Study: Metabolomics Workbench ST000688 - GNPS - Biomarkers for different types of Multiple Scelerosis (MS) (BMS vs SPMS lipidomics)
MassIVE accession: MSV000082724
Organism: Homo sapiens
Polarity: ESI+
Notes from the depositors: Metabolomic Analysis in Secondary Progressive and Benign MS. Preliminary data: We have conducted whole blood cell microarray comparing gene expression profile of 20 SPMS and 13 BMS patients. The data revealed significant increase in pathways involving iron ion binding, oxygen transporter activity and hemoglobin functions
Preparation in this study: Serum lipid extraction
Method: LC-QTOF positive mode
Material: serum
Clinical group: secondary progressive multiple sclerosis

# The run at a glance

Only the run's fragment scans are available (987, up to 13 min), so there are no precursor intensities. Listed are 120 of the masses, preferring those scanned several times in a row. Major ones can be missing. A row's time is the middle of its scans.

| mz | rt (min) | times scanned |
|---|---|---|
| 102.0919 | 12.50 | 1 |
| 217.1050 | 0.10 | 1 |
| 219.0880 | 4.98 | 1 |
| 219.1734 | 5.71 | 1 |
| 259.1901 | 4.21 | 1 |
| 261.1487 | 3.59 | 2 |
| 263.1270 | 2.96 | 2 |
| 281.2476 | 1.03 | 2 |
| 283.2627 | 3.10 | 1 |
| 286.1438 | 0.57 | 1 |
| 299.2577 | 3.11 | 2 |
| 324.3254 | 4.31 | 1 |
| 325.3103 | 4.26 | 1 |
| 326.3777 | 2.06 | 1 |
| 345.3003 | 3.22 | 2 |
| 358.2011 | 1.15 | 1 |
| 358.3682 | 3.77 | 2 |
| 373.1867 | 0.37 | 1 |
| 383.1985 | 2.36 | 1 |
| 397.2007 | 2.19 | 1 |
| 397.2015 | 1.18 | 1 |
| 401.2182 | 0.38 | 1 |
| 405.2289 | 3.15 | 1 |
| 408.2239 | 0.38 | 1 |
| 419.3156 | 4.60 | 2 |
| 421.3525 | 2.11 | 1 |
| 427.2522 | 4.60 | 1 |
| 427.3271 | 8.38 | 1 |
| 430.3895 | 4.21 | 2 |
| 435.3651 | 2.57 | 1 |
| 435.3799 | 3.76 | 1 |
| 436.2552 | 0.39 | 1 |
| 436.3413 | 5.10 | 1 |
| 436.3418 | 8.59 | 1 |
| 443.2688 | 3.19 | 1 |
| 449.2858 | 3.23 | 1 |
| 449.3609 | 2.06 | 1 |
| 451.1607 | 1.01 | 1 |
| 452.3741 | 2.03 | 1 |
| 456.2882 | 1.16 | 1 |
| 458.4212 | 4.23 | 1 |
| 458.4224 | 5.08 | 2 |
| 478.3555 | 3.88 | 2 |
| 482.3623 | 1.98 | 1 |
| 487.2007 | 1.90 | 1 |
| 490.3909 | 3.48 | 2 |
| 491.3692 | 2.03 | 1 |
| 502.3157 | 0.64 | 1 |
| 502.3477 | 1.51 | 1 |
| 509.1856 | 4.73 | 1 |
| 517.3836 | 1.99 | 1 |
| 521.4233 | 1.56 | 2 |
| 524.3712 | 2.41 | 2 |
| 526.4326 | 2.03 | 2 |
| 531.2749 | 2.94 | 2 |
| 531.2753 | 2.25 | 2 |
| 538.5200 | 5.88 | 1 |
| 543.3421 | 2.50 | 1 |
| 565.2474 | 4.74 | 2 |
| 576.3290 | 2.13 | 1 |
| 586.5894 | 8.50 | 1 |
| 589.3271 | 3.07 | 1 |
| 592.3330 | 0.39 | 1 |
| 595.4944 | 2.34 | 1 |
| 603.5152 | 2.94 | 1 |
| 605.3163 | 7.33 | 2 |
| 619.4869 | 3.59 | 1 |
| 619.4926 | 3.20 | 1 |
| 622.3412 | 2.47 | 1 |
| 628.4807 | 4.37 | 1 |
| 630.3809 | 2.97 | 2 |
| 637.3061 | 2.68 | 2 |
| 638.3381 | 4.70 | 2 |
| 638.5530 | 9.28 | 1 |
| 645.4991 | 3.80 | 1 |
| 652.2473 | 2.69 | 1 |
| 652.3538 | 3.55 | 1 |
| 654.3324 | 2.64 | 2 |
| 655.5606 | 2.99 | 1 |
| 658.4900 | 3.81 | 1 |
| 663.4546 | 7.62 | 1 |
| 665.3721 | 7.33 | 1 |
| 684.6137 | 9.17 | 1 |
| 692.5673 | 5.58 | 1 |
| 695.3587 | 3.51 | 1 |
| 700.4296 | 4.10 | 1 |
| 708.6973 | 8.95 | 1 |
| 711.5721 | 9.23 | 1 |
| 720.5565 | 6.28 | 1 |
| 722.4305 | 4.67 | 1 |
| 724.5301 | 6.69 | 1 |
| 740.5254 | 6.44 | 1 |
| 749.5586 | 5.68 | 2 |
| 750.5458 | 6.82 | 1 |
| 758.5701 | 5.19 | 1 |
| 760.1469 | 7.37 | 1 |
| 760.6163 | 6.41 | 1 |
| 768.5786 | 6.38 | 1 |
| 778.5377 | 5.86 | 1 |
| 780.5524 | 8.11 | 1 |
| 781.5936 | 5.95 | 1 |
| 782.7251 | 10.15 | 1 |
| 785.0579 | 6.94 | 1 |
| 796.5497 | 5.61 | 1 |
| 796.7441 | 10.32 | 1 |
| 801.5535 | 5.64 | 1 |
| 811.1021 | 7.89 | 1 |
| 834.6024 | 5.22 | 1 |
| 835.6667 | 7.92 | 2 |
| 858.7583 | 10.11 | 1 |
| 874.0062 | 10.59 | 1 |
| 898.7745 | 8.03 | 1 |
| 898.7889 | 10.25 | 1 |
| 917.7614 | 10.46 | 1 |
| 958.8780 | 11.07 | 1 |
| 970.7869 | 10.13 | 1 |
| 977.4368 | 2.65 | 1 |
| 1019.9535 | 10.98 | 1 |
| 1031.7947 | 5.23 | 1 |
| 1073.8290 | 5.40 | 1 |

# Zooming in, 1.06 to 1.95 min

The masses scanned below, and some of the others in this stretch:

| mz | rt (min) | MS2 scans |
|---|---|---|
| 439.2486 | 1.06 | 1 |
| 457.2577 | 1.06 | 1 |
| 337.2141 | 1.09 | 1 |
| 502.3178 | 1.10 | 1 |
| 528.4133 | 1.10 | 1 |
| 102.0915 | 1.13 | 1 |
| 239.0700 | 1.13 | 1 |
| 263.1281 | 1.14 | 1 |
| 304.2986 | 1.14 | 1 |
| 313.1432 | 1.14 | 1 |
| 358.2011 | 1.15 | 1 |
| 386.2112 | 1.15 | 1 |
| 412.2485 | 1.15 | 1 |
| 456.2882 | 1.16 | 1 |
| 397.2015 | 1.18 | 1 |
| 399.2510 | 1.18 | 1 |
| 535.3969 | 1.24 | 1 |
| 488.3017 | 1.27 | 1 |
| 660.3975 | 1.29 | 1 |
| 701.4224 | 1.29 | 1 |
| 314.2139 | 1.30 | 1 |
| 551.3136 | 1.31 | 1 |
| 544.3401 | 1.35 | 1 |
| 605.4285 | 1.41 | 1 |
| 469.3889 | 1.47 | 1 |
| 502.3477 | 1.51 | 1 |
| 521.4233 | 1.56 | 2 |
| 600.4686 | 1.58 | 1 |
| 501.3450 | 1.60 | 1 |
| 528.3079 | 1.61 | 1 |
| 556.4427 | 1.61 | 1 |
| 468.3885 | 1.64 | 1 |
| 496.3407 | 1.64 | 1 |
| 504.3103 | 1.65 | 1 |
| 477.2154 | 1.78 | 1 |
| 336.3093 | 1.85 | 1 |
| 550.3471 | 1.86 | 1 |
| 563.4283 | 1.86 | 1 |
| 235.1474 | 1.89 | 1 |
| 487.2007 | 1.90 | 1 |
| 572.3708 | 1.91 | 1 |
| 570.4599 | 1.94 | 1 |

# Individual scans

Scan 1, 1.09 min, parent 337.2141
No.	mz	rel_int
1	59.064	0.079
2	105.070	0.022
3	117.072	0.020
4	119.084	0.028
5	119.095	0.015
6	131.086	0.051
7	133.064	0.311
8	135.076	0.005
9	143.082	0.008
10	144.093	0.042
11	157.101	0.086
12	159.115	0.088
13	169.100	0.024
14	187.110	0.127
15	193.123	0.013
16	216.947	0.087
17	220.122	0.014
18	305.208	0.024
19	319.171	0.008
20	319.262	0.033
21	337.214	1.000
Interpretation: Ion formula C18H34KO3+; adduct and structure open. Another ion of the same compound would help confirm this.

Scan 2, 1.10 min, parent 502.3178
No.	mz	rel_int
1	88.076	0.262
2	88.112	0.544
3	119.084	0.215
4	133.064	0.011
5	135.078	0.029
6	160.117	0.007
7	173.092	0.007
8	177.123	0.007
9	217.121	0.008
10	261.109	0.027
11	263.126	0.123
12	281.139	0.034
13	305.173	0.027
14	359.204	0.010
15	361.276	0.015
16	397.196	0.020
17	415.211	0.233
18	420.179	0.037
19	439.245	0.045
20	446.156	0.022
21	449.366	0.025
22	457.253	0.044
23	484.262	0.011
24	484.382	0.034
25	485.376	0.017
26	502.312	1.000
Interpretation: Fragments with one fitting formula: 88.112 C5H14N+, 88.076 C4H10NO+. No confident formula. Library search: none.

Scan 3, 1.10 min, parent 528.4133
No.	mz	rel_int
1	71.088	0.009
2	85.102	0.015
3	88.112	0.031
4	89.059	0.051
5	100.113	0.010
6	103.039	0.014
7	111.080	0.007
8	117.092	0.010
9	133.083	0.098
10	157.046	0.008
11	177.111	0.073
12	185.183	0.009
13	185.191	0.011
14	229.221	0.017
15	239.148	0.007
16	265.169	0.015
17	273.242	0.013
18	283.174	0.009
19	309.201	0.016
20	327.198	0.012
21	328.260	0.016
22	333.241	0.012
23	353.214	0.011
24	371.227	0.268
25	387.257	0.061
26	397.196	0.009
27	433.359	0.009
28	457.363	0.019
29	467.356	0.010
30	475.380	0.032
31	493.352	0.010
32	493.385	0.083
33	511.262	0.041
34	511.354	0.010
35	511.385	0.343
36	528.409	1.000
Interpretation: Tentatively CCCCCCCCCCOCCOCCOCCOCCOCCOCCOCCOCCO or a related isomer (C26H54O9, [M+NH4]+).
Fragment ions:
- m/z 89.059 C4H9O2+
- m/z 177.111 C8H17O4+
- m/z 371.227 C16H35O9+
- m/z 511.385 C26H55O9+
- m/z 528.409 C26H58NO9+ precursor

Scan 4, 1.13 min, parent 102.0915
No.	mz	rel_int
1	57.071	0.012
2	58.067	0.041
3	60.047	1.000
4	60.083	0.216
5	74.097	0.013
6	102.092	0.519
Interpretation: Ion formula probably C5H12NO+. Some main peaks are unassigned, so the spectrum may be mixed.

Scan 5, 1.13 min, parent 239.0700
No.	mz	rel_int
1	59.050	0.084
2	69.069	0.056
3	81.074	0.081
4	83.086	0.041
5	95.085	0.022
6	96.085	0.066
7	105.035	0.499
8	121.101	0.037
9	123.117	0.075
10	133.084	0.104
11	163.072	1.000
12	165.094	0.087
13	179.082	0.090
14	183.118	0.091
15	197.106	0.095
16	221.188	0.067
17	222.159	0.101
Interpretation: Ion formula probably C15H11O3+. A better scan would help confirm this.

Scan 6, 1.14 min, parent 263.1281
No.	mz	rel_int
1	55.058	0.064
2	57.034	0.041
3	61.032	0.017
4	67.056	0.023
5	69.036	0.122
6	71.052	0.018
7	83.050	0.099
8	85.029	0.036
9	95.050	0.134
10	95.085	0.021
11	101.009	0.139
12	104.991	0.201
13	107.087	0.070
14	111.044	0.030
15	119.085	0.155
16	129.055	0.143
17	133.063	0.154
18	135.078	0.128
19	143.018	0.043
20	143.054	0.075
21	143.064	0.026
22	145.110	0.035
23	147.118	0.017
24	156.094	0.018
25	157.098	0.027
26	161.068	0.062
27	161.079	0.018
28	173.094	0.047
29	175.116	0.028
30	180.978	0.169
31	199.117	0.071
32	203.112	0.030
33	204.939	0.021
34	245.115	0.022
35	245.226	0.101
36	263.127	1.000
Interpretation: Neutral losses: H2O to 245.115. Fragments with one fitting formula: 119.085 C9H11+, 107.087 C8H11+, 95.050 C6H7O+, 85.029 C4H5O2+, 83.050 C5H7O+, 57.034 C3H5O+. No confident formula. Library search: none.

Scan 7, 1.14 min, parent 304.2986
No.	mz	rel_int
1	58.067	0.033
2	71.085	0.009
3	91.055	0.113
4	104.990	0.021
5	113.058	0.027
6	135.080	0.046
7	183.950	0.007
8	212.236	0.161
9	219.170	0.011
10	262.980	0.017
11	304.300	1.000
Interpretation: Ion formula C21H38N+; adduct and structure open. A better scan would help confirm this.

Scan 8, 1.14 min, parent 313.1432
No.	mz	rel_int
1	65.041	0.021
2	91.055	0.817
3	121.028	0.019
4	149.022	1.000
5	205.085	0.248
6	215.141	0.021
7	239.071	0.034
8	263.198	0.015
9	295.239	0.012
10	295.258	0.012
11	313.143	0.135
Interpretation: Tentatively Benzyl butyl phthalate, CCCCOC(=O)c1ccccc1C(=O)OCc1ccccc1 or a related isomer (C19H20O4, [M+H]+).
Fragment ions:
- m/z 91.055 C7H7+
- m/z 149.022 C8H5O3+
- m/z 205.085 C12H13O3+
- m/z 313.143 C19H21O4+ precursor

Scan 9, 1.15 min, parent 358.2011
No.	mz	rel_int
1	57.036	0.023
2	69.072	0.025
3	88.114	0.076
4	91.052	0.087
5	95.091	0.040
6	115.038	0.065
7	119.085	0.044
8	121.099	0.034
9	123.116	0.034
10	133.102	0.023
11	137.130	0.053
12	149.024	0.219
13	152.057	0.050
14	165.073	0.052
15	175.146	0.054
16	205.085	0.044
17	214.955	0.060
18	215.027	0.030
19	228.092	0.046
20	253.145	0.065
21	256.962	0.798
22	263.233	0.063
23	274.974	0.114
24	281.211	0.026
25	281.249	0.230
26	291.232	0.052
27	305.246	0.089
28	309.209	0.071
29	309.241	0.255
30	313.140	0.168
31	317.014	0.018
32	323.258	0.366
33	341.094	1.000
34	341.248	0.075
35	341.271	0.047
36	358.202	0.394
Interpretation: Ion formula probably C21H28NO4+. The call may need more than this one scan. Some main peaks are unassigned, so the spectrum may be mixed.

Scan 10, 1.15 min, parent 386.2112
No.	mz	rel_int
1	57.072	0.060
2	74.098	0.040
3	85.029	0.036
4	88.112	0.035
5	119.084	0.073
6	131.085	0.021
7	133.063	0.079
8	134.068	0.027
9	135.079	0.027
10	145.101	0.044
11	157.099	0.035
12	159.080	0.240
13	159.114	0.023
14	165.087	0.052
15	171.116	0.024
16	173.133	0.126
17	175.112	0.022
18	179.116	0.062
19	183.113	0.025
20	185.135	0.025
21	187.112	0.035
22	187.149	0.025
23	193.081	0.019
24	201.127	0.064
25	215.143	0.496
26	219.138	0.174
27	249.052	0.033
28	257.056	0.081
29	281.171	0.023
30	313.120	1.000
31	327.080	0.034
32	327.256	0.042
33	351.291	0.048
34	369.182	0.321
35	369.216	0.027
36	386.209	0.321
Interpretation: Neutral losses: NH3 to 369.182. Candidate ion formulas, none certain: C18H32N3O4S+, score 0.74; C21H28N3O4+, score 0.14. If C18H32N3O4S+: assigned product ions: 369.182 C18H29N2O4S+, 313.120 C14H21N2O4S+, 219.138 C14H19O2+, 215.143 C15H19O+, 201.127 C14H17O+, 173.133 C13H17+, 165.087 C5H13N2O4+, 159.080 C11H11O+, 145.101 C11H13+, 119.084 C9H11+. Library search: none.

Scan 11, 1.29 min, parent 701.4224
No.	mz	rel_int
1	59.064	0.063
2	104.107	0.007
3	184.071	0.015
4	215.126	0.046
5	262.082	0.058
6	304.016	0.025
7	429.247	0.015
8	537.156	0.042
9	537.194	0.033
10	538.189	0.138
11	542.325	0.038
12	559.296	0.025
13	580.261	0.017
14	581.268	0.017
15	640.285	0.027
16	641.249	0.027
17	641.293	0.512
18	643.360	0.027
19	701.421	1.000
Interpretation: Ion formula C35H61N2O12+; adduct and structure open. Another ion of the same compound would help confirm this.

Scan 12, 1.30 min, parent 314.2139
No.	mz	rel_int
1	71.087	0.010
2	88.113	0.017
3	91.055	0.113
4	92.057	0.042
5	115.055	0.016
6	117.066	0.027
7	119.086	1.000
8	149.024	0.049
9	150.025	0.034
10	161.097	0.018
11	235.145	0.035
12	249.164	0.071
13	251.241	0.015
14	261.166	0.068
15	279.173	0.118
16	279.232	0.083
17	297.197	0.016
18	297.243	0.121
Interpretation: Fragments with one fitting formula: 119.086 C9H11+, 91.055 C7H7+. Candidate ion formulas, none certain: C20H28NO2+, score 0.42. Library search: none.

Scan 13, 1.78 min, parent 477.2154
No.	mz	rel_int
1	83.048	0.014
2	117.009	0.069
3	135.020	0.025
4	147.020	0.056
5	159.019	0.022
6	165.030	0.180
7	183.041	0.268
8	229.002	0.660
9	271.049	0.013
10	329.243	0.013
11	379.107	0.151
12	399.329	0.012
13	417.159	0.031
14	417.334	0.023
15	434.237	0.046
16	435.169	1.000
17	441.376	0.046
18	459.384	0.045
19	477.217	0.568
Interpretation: Ion formula probably C22H39O7P2+.
Fragment ions:
- m/z 147.020 C5H8O3P+
- m/z 165.030 C5H10O4P+
- m/z 229.002 C5H11O6P2+
- m/z 379.107 C15H25O7P2+
- m/z 435.169 C19H33O7P2+
- m/z 477.217 C22H39O7P2+ precursor

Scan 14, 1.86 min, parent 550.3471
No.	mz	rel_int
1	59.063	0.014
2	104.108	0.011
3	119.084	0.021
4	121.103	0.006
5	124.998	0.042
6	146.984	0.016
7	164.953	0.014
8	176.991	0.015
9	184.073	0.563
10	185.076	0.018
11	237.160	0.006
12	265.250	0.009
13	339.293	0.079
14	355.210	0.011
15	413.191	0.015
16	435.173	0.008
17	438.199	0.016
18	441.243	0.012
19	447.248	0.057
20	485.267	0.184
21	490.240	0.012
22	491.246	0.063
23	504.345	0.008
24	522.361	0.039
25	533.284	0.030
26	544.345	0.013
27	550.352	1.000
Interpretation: Ion formula probably C27H53NO8P+. A better scan would help confirm this.
Fragment ions:
- m/z 124.998 C2H6O4P+
- m/z 184.073 C5H15NO4P+
- m/z 447.248 C22H40O7P+
- m/z 550.352 C27H53NO8P+ precursor
Ranked candidates for C27H53NO8P [M+H]+:
- CCCCCCCCC=CCCCCCCCC(=O)OC(COC=O)COP(=O)(O)OCC[N+](C)(C)C: 0.05
- CCCCCCCCC=CCCCCCCCC(=O)OCC(COP(=O)(O)OCC[N+](C)(C)C)OC=O: 0.05
- none of these: 0.90

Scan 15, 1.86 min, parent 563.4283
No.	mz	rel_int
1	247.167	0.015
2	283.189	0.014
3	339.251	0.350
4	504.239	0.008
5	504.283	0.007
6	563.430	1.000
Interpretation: Ion formula probably C32H60NaO6+. Another ion of the same compound would help confirm this.

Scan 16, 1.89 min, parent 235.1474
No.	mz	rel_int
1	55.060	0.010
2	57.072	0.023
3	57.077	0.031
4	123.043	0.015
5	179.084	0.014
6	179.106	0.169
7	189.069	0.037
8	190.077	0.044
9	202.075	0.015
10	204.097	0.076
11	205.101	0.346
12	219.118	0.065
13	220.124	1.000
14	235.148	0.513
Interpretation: Ion formula probably C18H19+.
Fragment ions:
- m/z 205.101 C16H13+
- m/z 235.148 C18H19+ precursor

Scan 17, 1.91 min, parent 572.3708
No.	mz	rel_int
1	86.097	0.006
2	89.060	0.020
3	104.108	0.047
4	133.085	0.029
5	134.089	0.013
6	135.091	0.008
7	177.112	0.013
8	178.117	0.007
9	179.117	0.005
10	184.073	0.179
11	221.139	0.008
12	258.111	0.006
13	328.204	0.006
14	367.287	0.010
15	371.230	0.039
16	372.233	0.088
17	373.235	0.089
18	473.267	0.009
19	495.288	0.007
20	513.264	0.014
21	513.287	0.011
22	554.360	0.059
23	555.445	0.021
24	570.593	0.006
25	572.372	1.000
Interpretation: LPC 22:4, C30H54NO7P, [M+H]+; lysophosphatidylcholine by its class-specific fragments. The chain is known only by its carbons and double bonds.
Fragment ions:
- m/z 104.108 C5H14NO+
- m/z 184.073 C5H15NO4P+
- m/z 373.235 C16H38O7P+
- m/z 473.267 C24H42O7P+
- m/z 495.288 C27H44O6P+
- m/z 554.360 C30H53NO6P+
- m/z 572.372 C30H55NO7P+ precursor

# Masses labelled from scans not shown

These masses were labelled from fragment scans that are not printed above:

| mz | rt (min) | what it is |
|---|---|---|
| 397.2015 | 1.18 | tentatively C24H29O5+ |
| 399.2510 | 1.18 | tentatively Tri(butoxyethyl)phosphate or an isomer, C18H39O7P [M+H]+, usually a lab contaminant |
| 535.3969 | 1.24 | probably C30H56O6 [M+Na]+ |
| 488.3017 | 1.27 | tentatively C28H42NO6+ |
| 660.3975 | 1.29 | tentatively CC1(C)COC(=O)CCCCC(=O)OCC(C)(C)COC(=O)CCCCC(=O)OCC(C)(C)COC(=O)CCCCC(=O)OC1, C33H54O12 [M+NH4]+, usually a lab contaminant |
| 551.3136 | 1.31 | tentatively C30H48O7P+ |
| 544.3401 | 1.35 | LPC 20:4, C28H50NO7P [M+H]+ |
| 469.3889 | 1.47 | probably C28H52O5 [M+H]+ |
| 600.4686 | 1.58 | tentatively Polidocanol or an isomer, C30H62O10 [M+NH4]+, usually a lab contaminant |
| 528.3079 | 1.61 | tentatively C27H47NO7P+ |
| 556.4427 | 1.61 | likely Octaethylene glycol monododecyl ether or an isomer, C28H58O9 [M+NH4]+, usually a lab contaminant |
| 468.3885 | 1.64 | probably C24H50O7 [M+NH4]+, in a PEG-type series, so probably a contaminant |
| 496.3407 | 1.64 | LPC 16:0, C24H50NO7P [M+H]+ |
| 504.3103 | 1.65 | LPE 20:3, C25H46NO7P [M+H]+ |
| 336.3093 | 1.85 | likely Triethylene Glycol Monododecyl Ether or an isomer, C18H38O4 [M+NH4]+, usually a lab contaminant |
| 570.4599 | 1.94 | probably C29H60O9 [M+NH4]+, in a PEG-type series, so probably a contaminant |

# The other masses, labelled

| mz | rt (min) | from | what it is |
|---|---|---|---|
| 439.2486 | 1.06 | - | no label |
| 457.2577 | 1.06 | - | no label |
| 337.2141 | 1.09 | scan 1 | probably C18H34KO3+ |
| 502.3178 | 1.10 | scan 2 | no label |
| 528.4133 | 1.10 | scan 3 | tentatively CCCCCCCCCCOCCOCCOCCOCCOCCOCCOCCOCCO or an isomer, C26H54O9 [M+NH4]+, usually a lab contaminant |
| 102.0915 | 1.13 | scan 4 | tentatively C5H12NO+ (the spectrum may be mixed) |
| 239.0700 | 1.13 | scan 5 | tentatively C15H11O3+ |
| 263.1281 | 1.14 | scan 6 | no label |
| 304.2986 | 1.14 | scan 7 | probably C21H38N+ |
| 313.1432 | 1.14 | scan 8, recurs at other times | tentatively Benzyl butyl phthalate or an isomer, C19H20O4 [M+H]+, usually a lab contaminant (perhaps background, or a peak's tail) |
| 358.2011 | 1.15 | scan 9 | tentatively C21H28NO4+ (the spectrum may be mixed) |
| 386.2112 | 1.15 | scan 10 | no label |
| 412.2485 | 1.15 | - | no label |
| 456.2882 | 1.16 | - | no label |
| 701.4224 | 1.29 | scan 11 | probably C35H61N2O12+ |
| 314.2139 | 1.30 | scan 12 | no label |
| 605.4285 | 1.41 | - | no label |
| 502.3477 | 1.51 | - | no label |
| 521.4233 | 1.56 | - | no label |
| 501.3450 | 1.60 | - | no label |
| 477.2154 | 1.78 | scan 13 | tentatively C22H39O7P2+ |
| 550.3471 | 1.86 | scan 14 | tentatively C27H53NO8P+ |
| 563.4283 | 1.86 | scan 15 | tentatively C32H60NaO6+ |
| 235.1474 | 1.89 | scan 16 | tentatively C18H19+ |
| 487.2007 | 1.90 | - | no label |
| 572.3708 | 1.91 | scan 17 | LPC 22:4, C30H54NO7P [M+H]+ |